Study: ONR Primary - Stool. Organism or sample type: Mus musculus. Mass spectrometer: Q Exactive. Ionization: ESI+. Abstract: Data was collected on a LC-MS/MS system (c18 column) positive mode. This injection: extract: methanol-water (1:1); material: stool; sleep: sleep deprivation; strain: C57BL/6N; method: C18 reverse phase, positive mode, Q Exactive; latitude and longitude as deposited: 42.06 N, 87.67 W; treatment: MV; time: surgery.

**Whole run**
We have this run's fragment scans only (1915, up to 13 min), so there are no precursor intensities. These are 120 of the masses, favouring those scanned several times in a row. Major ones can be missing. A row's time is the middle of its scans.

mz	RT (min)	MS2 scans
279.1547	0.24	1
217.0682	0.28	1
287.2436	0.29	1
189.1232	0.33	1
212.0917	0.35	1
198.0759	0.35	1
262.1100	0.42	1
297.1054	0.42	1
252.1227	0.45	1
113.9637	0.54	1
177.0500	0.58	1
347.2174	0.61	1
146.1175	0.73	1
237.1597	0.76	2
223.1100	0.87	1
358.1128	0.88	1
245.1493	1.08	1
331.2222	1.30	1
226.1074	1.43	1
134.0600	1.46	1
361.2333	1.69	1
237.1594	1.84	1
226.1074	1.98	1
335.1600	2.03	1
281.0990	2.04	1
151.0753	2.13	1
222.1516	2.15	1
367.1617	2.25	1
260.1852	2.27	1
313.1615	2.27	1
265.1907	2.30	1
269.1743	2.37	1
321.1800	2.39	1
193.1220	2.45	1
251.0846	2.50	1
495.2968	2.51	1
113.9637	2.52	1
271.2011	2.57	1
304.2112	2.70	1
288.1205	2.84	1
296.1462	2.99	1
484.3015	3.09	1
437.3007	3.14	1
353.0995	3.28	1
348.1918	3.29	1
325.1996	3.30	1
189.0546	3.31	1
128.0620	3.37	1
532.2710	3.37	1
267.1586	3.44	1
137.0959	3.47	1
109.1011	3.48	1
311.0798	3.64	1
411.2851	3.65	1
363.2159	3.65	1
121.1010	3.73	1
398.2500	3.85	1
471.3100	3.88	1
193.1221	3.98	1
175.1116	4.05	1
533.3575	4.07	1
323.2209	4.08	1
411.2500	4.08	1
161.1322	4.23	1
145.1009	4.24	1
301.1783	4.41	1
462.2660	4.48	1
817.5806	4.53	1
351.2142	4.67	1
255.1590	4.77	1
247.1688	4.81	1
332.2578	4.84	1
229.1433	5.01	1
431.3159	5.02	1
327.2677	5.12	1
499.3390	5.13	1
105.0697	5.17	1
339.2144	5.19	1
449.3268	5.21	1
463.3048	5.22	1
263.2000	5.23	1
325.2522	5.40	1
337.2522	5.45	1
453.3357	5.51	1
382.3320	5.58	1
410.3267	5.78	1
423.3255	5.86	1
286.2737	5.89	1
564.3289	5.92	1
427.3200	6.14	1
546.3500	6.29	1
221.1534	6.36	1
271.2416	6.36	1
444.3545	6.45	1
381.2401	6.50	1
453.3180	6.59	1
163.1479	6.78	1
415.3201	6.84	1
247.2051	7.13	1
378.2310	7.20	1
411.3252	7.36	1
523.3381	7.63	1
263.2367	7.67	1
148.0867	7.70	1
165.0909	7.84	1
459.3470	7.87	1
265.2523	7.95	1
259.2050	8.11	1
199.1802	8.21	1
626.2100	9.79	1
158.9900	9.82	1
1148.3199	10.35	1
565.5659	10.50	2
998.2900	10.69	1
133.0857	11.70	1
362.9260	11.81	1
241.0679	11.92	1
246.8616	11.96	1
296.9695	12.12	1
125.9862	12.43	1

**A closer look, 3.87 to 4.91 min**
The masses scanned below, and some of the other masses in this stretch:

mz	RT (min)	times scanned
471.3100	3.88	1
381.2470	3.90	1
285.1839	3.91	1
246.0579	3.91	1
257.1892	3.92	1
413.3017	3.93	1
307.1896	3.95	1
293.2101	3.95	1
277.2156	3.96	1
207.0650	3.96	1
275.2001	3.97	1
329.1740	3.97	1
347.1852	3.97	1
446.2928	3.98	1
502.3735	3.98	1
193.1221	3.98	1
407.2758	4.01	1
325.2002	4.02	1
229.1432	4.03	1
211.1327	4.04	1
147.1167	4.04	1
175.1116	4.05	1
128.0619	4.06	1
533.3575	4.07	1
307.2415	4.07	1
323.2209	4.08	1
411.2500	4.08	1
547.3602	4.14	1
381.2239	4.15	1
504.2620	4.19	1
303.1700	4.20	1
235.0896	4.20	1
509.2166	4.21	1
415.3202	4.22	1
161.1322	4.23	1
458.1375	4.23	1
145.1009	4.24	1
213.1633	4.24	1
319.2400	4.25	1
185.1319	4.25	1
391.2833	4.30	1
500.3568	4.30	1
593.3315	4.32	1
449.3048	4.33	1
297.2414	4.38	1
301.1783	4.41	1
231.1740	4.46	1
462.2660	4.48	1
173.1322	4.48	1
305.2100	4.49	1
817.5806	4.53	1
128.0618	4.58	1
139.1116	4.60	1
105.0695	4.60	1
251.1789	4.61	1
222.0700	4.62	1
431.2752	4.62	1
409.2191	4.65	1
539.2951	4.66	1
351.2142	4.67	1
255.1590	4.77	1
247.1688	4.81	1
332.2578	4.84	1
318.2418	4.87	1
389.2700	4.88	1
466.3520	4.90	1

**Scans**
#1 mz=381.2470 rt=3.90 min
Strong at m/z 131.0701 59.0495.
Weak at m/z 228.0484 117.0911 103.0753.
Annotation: Assigned ions: 131.0701 C6H11O3+, 103.0753 C5H11O2+, 59.0495 C3H7O+. C18H37O8+; most likely C18H36O8 as [M+H]+. No structure assigned. Likely class: Organooxygen compounds.
Candidates for C18H36O8 [M+H]+, with the chance of each: CC(O)COC(C)COC(C)COC(C)COC(C)COC(C)C(=O)O (in silico) 0.18; CC(O)COC(C)COC(C)COC(C)C(=O)OC(C)COC(C)CO 0.05; CC(O)COC(C)COC(C)COC(C)COC(C)COCCC(=O)O 0.03; something else 0.74

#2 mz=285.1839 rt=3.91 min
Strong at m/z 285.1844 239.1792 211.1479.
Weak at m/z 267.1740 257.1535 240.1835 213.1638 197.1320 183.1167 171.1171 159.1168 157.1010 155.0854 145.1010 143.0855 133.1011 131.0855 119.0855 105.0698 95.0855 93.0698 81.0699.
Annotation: Peaks explained: 239.1792 C18H23+, 211.1479 C16H19+. The ion is C19H25O2+.

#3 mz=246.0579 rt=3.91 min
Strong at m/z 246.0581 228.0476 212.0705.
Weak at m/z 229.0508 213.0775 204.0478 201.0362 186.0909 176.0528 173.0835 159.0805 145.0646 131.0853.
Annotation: Assigned ions: 228.0476 C13H10NOS+, 212.0705 C13H10NO2+, 204.0478 C11H10NOS+. C13H12NO2S+; most likely C13H11NO2S as [M+H]+. No structure assigned.

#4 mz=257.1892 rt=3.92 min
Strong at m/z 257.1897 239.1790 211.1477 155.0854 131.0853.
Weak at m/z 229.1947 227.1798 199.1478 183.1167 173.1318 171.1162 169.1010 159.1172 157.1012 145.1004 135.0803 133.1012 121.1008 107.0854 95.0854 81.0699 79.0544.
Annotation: Assigned ions: 211.1477 C16H19+, 155.0854 C12H11+. The ion is C18H25O+.

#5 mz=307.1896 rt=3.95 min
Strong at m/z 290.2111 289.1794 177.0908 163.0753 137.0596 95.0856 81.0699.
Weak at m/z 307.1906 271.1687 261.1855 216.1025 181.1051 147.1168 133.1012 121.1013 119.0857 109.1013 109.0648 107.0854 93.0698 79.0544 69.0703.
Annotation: Fragment formulas: 289.1794 C18H25O3+, 137.0596 C8H9O2+. The ion is C18H27O4+.

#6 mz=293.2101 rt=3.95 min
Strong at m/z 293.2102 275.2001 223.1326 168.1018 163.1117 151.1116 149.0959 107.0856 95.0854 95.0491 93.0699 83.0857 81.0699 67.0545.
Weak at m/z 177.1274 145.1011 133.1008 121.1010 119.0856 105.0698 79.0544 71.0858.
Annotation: Fragment formulas: 275.2001 C18H27O2+, 151.1116 C10H15O+, 95.0854 C7H11+, 95.0491 C6H7O+. The ion is C18H29O3+.

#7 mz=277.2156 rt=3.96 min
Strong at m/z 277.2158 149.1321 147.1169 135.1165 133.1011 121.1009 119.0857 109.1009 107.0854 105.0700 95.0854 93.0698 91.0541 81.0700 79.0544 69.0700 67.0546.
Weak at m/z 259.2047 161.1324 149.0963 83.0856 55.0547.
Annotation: Assigned ions: 135.1165 C10H15+, 107.0854 C8H11+, 93.0698 C7H9+, 81.0700 C6H9+. The ion is C18H29O2+.

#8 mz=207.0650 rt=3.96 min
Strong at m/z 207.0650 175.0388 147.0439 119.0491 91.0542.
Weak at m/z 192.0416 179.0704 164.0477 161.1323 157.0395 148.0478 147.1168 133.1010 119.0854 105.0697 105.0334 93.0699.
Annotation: The precursor loses CH4O (methanol) to 175.0388. Marker ions: 147.0439 coumaroyl acylium. Neutral formula C11H12O5 ([M+H-H2O]+); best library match Sinapic acid, SMILES c1(OC)cc(C=CC(=O)O)cc(OC)c1O. Class: Cinnamic acids and derivatives.

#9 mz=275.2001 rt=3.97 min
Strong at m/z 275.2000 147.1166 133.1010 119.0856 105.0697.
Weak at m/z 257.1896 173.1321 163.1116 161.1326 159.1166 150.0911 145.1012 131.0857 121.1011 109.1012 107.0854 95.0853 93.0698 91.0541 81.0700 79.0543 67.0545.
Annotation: Assigned ions: 147.1166 C11H15+, 133.1010 C10H13+. The ion is C18H27O2+. Likely class: Fatty Acyls.

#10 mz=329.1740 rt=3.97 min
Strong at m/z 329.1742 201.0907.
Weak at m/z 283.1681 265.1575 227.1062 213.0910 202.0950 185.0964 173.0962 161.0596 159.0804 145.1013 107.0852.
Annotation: Peaks explained: 283.1681 C19H23O2+, 227.1062 C15H15O2+, 213.0910 C14H13O2+, 201.0907 C13H13O2+. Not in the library, but it fragments like 1,4a-dimethyl-9-oxo-7-propan-2-yl-3,4,10,10a-tetrahydro-2H-phenanthrene-1-carboxylic acid (CC(C)c1ccc2c(c1)C(=O)CC1C(C)(C(=O)O)CCCC21C) offset by +13.9793 = +O -H2. So [M+H]+ of C20H24O4. Likely change: CH2 oxidized to a carbonyl. The scaffold is a hypothesis.

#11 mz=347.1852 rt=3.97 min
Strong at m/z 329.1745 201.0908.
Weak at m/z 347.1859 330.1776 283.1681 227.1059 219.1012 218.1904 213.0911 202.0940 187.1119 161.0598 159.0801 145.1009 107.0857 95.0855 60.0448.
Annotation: Peaks explained: 329.1745 C20H25O4+, 283.1681 C19H23O2+, 227.1059 C15H15O2+, 201.0908 C13H13O2+. The ion is C20H27O5+. Likely class: Prenol lipids.

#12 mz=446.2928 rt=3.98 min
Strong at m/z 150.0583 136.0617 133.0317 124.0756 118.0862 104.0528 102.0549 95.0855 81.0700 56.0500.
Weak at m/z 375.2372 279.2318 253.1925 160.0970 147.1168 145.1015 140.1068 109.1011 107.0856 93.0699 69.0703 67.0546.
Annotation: Peaks explained: 150.0583 C5H12NO2S+, 133.0317 C5H9O2S+, 124.0756 C7H10NO+, 118.0862 C5H12NO2+, 104.0528 C4H10NS+, 102.0549 C4H8NO2+. C23H44NO5S+; most likely C23H43NO5S as [M+H]+. No structure assigned. Likely class: Carboxylic acids and derivatives.

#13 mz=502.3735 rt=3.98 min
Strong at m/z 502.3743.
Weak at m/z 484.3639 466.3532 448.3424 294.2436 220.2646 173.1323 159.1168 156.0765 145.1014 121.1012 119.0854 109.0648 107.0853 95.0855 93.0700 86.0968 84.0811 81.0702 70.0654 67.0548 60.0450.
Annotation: Peaks explained: 484.3639 C27H50NO6+, 466.3532 C27H48NO5+, 107.0853 C8H11+, 95.0855 C7H11+, 84.0811 C5H10N+, 81.0702 C6H9+. Ion formula probably C27H52NO7+.

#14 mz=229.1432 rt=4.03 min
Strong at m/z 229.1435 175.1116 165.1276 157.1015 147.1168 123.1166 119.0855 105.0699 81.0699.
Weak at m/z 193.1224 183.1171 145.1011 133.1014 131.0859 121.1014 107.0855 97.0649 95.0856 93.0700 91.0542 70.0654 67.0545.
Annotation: Peaks explained: 165.1276 C11H17O+, 147.1168 C11H15+, 81.0699 C6H9+. Tentative: FA 12:2;O2 (C12H20O4, [M+H]+). Compound class: fatty acid.

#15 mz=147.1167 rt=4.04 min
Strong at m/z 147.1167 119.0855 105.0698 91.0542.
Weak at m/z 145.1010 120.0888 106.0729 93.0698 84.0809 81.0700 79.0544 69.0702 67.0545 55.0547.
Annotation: The ion is C11H15+.

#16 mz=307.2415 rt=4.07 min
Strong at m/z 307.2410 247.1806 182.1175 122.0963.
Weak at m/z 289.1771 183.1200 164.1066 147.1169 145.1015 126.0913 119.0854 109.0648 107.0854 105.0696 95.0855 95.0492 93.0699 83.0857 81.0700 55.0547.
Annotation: Fragments with one fitting formula: 83.0857 C6H11+, 81.0700 C6H9+. No confident formula. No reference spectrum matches.

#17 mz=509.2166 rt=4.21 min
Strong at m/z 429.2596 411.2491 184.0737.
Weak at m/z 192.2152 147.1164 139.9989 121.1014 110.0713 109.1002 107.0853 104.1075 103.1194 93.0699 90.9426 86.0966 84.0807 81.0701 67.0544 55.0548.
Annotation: Precursor loses SO3 to 429.2596. Fragments with one fitting formula: 93.0699 C7H9+, 86.0966 C5H12N+, 84.0807 C5H10N+, 67.0544 C5H7+, 55.0548 C4H7+. No confident formula. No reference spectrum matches.

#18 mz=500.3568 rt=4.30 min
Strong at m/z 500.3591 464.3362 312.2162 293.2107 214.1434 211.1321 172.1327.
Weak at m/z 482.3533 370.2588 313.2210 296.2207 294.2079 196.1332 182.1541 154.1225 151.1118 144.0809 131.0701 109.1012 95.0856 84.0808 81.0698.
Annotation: Precursor loses 2 H2O to 464.3362. Fragments: 464.3362 C27H46NO5+, 312.2162 C17H30NO4+, 214.1434 C11H20NO3+. Ion formula probably C27H50NO7+.

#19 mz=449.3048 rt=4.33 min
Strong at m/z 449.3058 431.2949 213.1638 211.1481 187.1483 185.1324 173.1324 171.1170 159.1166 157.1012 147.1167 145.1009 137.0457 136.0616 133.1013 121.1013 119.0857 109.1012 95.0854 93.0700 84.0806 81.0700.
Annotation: Precursor loses H2O to 431.2949. Fragments with one fitting formula: 159.1166 C12H15+, 145.1009 C11H13+, 136.0616 C5H6N5+, 84.0806 C5H10N+, 81.0700 C6H9+. Formula candidates: C23H41N6OS+ 0.34. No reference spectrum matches.

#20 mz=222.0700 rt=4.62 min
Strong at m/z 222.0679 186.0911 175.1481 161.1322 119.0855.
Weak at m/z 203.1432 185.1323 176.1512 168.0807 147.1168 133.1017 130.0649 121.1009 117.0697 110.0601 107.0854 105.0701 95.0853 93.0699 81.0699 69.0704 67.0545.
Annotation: Fragments with one fitting formula: 133.1017 C10H13+, 119.0855 C9H11+, 105.0701 C8H9+, 95.0853 C7H11+, 81.0699 C6H9+. No confident formula. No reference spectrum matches.

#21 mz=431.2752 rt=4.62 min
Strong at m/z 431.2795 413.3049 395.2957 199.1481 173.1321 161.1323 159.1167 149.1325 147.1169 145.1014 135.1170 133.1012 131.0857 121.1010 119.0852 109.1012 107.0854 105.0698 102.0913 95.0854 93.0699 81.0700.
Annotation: Peaks explained: 159.1167 C12H15+, 95.0854 C7H11+. C24H40NaO5+; most likely C24H40O5 as [M+Na]+. No structure assigned. Likely class: Steroids and steroid derivatives.
Candidates for C24H40O5 [M+Na]+, with the chance of each: cholic acid, CC(CCC(=O)O)C1CCC2C3C(O)CC4CC(O)CCC4(C)C3CC(O)C12C 0.23; CC(C(=O)OCCO)C1CCC2C3C(O)CC4CC(O)CCC4(C)C3CCC12C 0.05; 3alpha,11beta,12beta-Trihydroxy-5beta-cholan-24-oic Acid, CC(CCC(=O)O)C1CCC2C3CCC4CC(O)CCC4(C)C3C(O)C(O)C12C 0.04; 6a,12a-Dihydroxylithocholic acid, CC(CCC(=O)O)C1CCC2C3CC(O)C4CC(O)CCC4(C)C3CC(O)C12C 0.04; 1,3,12-Trihydroxycholan-24-oic acid, CC(CCC(=O)O)C1CCC2C3CCC4CC(O)CC(O)C4(C)C3CC(O)C12C 0.03; something else 0.61

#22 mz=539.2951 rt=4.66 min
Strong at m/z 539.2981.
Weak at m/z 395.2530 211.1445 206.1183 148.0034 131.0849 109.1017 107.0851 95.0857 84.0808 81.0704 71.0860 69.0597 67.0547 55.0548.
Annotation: Fragments with one fitting formula: 131.0849 C10H11+, 107.0851 C8H11+, 95.0857 C7H11+, 84.0808 C5H10N+, 81.0704 C6H9+. Formula candidates: C27H43N2O9+ 0.48. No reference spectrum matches.

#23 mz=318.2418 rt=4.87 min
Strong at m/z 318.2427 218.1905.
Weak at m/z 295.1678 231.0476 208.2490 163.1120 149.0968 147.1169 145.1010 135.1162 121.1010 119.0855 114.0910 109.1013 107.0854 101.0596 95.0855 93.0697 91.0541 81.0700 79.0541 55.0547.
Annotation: Assigned ions: 218.1905 C15H24N+, 114.0910 C6H12NO+, 101.0596 C5H9O2+. C20H32NO2+; most likely C20H31NO2 as [M+H]+. No structure assigned.

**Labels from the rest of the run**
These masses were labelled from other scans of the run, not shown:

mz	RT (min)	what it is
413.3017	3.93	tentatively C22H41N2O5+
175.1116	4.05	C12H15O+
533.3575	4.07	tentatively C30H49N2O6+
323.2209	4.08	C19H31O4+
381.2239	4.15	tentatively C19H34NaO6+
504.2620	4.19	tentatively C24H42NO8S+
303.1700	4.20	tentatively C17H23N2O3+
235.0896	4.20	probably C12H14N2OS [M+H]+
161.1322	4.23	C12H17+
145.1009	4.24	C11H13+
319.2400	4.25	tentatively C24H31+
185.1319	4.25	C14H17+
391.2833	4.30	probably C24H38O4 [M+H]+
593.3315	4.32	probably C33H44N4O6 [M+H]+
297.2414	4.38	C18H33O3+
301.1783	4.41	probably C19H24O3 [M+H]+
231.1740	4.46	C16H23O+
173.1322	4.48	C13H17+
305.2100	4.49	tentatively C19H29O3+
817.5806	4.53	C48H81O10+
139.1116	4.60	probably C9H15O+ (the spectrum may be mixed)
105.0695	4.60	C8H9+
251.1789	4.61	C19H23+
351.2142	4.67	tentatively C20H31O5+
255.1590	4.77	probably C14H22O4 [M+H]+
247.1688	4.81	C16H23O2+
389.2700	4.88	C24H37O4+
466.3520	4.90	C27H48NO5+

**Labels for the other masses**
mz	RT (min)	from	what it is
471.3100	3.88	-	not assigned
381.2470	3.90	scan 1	probably C18H36O8 [M+H]+
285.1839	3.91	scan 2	C19H25O2+
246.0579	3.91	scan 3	probably C13H11NO2S [M+H]+
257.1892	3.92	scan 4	C18H25O+
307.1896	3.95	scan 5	C18H27O4+
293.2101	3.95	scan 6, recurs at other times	C18H29O3+ (perhaps background, or a peak's tail)
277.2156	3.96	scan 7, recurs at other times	C18H29O2+ (perhaps background, or a peak's tail)
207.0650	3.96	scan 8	putatively Sinapic acid, C11H12O5 [M+H-H2O]+
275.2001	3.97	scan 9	C18H27O2+
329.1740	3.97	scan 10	probably C20H24O4 [M+H]+
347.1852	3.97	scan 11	C20H27O5+
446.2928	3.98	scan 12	probably C23H43NO5S [M+H]+
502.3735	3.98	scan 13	tentatively C27H52NO7+
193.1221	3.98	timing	probably [M+H-2H2O]+ of the molecule that gives 229.1432 (tentatively FA 12:2;O2 or an isomer)
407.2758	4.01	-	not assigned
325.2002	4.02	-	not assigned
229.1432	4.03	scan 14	tentatively FA 12:2;O2 or an isomer, C12H20O4 [M+H]+
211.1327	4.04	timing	probably [M+H-H2O]+ of the molecule that gives 229.1432 (tentatively FA 12:2;O2 or an isomer)
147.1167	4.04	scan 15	C11H15+
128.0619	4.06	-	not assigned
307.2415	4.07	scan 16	not assigned
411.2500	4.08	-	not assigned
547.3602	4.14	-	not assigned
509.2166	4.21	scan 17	not assigned
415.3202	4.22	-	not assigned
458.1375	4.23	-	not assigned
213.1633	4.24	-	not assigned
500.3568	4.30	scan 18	tentatively C27H50NO7+
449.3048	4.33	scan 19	not assigned
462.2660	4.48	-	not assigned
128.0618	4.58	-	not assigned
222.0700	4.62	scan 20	not assigned
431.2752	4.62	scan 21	probably C24H40O5 [M+Na]+
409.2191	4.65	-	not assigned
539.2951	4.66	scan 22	not assigned
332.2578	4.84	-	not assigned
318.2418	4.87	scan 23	probably C20H31NO2 [M+H]+

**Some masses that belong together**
- At 4.03 min, 3 masses probably come from one molecule, tentatively FA 12:2;O2 or an isomer (C12H20O4): 229.1432 [M+H]+, 211.1327 [M+H-H2O]+ and 193.1221 [M+H-2H2O]+.